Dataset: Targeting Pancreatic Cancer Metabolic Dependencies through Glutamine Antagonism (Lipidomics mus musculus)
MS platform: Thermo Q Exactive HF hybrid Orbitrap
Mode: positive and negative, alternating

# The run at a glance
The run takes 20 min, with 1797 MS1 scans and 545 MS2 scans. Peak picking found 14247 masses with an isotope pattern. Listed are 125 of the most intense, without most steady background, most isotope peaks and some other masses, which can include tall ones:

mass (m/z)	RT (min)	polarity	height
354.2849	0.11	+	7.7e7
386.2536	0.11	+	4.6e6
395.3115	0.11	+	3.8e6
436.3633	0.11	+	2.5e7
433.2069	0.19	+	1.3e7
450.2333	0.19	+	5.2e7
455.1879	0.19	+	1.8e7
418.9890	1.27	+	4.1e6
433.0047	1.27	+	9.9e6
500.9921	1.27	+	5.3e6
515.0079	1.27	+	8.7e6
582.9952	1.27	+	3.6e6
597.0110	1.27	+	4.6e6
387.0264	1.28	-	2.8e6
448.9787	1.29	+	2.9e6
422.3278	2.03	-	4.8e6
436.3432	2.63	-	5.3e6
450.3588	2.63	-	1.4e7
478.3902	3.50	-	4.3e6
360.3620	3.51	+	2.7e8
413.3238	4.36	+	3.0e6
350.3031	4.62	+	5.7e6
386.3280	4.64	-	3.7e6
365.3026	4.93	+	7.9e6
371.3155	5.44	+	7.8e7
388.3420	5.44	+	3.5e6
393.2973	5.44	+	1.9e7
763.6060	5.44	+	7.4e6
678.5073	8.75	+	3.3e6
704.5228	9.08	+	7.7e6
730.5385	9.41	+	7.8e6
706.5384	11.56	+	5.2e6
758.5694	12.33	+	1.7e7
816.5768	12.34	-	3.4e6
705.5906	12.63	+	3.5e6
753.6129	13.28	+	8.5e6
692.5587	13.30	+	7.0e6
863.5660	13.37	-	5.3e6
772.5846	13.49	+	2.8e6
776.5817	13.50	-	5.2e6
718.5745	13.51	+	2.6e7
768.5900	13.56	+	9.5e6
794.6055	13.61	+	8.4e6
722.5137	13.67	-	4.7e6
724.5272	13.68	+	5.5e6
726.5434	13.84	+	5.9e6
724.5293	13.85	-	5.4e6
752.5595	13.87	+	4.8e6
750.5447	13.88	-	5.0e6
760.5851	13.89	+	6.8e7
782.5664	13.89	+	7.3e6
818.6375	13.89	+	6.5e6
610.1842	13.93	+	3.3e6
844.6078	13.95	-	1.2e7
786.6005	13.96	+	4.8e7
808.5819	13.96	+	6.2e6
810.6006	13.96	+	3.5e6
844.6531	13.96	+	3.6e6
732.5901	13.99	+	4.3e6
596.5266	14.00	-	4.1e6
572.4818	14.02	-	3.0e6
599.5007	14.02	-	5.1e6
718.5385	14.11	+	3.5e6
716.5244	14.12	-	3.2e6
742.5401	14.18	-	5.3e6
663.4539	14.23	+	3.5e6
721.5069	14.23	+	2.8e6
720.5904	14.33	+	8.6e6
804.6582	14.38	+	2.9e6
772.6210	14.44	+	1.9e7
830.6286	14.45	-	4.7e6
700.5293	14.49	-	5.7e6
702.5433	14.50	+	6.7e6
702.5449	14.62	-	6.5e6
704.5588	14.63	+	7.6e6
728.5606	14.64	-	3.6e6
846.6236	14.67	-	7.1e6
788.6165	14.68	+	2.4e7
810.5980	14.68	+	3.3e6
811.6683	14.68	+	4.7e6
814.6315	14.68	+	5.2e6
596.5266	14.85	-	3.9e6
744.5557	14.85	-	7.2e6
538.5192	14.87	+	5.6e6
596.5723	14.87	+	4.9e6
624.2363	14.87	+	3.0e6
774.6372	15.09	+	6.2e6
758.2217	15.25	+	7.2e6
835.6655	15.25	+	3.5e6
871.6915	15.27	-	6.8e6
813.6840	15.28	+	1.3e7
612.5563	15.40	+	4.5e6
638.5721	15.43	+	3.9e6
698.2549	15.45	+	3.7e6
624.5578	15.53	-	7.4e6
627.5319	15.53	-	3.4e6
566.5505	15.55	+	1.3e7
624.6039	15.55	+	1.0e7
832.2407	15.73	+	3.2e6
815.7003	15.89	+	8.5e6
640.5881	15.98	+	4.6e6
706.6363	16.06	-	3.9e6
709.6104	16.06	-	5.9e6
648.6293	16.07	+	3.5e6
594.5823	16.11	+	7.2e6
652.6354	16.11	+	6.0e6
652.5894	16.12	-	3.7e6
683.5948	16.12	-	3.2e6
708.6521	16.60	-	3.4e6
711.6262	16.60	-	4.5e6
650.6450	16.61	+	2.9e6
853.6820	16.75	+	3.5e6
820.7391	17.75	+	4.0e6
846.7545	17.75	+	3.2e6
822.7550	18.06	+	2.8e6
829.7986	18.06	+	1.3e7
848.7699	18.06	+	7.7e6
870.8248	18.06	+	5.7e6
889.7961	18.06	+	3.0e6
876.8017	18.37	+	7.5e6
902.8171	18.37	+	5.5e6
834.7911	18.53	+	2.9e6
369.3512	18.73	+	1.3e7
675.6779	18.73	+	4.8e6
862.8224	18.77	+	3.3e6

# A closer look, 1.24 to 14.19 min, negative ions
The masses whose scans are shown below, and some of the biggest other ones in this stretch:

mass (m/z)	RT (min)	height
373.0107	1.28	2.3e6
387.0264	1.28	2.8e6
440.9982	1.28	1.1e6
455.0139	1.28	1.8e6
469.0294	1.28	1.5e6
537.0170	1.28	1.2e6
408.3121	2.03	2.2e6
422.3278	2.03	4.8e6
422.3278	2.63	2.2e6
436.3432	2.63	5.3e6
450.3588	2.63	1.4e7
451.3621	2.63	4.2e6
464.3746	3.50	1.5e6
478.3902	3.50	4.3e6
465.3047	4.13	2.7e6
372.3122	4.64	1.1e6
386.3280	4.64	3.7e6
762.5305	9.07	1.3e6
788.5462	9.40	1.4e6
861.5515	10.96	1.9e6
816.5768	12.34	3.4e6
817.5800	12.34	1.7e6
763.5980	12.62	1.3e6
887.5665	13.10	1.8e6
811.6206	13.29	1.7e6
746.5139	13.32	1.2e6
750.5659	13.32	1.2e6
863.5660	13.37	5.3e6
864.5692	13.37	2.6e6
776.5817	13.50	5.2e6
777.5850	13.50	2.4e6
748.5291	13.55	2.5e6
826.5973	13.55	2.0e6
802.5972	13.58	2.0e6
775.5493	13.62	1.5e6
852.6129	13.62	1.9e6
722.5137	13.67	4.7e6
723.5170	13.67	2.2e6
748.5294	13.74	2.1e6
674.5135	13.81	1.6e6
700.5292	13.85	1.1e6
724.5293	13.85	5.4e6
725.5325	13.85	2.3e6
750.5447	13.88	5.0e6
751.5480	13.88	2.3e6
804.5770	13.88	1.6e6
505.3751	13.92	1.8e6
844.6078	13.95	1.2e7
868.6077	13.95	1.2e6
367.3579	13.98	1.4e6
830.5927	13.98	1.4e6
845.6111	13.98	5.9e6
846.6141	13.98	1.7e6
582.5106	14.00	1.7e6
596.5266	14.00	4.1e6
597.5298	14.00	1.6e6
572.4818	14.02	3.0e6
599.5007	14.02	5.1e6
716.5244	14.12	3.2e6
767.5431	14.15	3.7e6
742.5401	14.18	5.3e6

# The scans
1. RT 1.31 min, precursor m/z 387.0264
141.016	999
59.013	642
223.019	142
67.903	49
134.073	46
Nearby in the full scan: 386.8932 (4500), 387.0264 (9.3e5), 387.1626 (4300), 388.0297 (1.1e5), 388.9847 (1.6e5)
Probably not a sample metabolite as such: salt cluster ion, C10H15O10Na4-.

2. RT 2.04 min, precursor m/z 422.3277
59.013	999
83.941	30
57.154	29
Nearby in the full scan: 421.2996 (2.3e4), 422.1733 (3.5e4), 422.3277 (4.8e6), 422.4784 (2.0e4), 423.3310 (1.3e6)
Tentative composition C25H44NO4-. This scan alone may not settle the call.

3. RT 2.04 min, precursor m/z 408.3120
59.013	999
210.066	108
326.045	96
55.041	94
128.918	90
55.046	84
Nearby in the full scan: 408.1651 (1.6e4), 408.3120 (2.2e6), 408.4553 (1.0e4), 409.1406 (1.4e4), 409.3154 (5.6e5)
Tentative composition C24H42NO4-. This scan alone may not settle the call.

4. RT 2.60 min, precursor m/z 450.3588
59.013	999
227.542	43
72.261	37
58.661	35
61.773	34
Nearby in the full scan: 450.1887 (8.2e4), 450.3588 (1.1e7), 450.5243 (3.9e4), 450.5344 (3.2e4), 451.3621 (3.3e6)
Tentative composition C27H48NO4-. This scan alone may not settle the call.

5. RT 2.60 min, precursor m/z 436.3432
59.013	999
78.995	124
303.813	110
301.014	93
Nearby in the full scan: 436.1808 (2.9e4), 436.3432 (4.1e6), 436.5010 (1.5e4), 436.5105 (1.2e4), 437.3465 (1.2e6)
Tentative composition C26H46NO4-.

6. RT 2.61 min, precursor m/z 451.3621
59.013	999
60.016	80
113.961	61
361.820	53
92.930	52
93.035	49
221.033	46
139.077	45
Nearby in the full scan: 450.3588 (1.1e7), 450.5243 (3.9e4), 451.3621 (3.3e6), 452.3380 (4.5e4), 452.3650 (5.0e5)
Tentative composition C27H48NO4-. What was isolated is the M+1 isotope of that ion.

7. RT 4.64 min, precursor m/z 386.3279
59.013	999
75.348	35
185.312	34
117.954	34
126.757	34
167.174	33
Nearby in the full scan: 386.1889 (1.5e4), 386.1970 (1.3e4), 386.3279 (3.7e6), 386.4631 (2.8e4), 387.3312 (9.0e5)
Tentative composition C22H44NO4-.

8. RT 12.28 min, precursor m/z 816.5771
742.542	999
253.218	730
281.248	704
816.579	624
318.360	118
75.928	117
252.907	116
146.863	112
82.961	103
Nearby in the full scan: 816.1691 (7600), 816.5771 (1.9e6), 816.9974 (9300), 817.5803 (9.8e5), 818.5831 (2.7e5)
Likely formula C42H80NO8P ([M+CH3COO]-, ion C44H83NO10P-). Likely class: Glycerophospholipids. This scan alone may not settle the call.

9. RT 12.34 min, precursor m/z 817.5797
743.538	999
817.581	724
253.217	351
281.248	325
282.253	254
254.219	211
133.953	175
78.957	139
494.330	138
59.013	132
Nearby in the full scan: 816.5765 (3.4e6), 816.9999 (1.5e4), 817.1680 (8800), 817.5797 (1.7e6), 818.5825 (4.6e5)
The ion is C44H83NO10P-. What was isolated is the M+1 isotope of that ion.

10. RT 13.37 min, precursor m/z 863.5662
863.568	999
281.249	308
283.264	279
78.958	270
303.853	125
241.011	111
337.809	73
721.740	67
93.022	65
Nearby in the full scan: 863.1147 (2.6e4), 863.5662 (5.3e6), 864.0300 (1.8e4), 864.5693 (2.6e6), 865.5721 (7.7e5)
The ion is C45H84O13P-. This scan alone may not settle the call.

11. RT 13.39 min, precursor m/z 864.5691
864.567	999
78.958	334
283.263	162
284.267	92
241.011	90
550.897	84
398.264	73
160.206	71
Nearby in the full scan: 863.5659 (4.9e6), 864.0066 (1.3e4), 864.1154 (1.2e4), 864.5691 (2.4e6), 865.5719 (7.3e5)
The ion is C45H84O13P-. What was isolated is the M+1 isotope of that ion.

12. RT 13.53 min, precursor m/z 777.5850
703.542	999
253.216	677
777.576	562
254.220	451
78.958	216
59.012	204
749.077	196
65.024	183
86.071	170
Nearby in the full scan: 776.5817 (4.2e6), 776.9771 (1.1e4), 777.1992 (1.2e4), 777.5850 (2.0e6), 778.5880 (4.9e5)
The ion is C42H83NO9P-. What was isolated is the M+1 isotope of that ion.

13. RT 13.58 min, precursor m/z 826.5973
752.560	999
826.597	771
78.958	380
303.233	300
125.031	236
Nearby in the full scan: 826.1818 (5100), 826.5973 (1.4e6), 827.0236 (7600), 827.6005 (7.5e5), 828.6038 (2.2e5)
Tentative composition C46H85NO9P-.

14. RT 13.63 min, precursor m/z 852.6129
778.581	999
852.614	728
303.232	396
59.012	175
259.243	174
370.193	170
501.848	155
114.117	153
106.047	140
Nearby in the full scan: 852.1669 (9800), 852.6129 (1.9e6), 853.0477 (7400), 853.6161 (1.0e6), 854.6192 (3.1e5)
Tentative composition C48H87NO9P-.

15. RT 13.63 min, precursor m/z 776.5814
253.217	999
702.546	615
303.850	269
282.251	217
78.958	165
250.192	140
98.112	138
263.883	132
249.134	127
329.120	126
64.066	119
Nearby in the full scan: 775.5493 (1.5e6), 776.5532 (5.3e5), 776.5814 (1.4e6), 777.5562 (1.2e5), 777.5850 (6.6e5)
Tentative composition C42H83NO9P-.

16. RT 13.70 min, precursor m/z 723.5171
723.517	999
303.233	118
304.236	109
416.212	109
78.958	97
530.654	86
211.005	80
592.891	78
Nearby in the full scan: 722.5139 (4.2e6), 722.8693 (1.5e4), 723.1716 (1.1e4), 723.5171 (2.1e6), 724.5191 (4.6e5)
Tentative composition C41H73NO7P-. What was isolated is the M+1 isotope of that ion.

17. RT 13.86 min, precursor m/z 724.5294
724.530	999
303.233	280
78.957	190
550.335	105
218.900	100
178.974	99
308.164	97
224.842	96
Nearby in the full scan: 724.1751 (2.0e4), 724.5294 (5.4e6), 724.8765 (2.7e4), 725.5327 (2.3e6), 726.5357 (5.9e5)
Tentative composition C41H75NO7P-.

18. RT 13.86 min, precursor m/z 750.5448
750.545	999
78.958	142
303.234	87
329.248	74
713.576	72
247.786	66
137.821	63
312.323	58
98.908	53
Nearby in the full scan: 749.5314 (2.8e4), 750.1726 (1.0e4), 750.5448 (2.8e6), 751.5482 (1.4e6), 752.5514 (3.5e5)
Tentative composition C43H77NO7P-.

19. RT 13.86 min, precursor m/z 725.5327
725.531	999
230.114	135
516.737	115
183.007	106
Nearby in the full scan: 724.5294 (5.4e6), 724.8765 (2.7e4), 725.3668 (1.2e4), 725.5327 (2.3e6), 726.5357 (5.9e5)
Tentative composition C41H75NO7P-. What was isolated is the M+1 isotope of that ion.

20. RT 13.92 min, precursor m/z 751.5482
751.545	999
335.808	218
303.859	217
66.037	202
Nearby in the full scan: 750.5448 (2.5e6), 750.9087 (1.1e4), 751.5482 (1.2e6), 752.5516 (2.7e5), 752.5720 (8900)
Tentative composition C43H77NO7P-. What was isolated is the M+1 isotope of that ion.

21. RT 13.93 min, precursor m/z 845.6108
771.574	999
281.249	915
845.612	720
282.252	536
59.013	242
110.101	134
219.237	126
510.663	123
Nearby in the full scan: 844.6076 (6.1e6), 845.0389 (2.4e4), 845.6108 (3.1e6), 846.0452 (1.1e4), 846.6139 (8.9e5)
The ion is C46H87NO10P-. What was isolated is the M+1 isotope of that ion.

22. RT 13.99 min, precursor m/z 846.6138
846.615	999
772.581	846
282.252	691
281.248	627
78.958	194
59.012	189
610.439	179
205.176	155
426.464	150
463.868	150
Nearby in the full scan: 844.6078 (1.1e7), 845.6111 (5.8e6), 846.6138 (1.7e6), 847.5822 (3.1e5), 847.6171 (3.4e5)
Tentative composition C46H87NO10P-. What was isolated is the M+2 isotope of that ion.

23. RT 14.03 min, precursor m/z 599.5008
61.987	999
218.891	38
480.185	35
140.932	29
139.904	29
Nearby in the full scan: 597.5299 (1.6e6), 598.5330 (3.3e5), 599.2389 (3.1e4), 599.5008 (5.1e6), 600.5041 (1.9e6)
Likely inorganic or metal-containing ion.

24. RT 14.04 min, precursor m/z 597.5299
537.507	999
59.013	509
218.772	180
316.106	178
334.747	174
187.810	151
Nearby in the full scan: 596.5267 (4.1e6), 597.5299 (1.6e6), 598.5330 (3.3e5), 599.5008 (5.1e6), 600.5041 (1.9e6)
Likely inorganic or metal-containing ion.

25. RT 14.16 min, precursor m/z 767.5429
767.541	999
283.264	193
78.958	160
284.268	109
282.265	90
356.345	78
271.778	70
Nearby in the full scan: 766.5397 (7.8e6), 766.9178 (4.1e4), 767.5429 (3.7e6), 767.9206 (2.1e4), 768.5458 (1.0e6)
The ion is C43H77NO8P-. What was isolated is the M+1 isotope of that ion.

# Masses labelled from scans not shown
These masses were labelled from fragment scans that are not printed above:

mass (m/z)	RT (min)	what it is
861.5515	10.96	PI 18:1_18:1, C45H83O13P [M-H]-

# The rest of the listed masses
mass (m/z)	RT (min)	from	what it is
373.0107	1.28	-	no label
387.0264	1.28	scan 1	probably a salt cluster ion
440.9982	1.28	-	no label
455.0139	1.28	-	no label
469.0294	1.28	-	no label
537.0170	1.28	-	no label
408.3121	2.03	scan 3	tentatively C24H42NO4-
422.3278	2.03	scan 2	tentatively C25H44NO4-
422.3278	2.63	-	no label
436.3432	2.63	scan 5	tentatively C26H46NO4-
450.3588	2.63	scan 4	tentatively C27H48NO4-
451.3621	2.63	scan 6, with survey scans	probably an isotope peak of 450.3588
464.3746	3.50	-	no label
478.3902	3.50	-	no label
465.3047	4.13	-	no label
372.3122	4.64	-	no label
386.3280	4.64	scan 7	tentatively C22H44NO4-
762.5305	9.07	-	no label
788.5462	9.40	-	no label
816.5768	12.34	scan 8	probably C42H80NO8P [M+CH3COO]-
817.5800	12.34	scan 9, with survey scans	probably an isotope peak of 816.5768
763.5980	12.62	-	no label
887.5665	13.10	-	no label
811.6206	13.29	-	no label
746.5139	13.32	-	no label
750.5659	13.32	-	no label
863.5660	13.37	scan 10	probably C45H84O13P-
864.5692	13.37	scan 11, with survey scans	probably an isotope peak of 863.5660
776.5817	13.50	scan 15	tentatively C42H83NO9P-
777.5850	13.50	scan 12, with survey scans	probably an isotope peak of 776.5817
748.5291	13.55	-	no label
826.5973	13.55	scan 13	tentatively C46H85NO9P-
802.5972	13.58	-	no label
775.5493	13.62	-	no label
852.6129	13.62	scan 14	tentatively C48H87NO9P-
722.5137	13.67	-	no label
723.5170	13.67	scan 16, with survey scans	probably an isotope peak of 722.5137
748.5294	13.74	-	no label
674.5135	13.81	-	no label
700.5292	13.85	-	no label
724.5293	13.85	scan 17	tentatively C41H75NO7P-
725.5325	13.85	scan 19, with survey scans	probably an isotope peak of 724.5293
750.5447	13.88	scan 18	tentatively C43H77NO7P-
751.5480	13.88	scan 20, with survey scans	probably an isotope peak of 750.5447
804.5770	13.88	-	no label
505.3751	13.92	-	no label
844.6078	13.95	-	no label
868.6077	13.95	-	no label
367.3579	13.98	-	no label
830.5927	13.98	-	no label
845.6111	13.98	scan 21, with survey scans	probably an isotope peak of 844.6078
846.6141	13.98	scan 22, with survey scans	probably an isotope peak of 844.6078
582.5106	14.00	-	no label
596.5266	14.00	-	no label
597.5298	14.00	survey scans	probably an isotope peak of 596.5266
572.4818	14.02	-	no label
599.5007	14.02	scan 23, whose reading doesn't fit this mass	no label
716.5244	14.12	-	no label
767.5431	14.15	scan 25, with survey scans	probably an isotope peak of 766.5398
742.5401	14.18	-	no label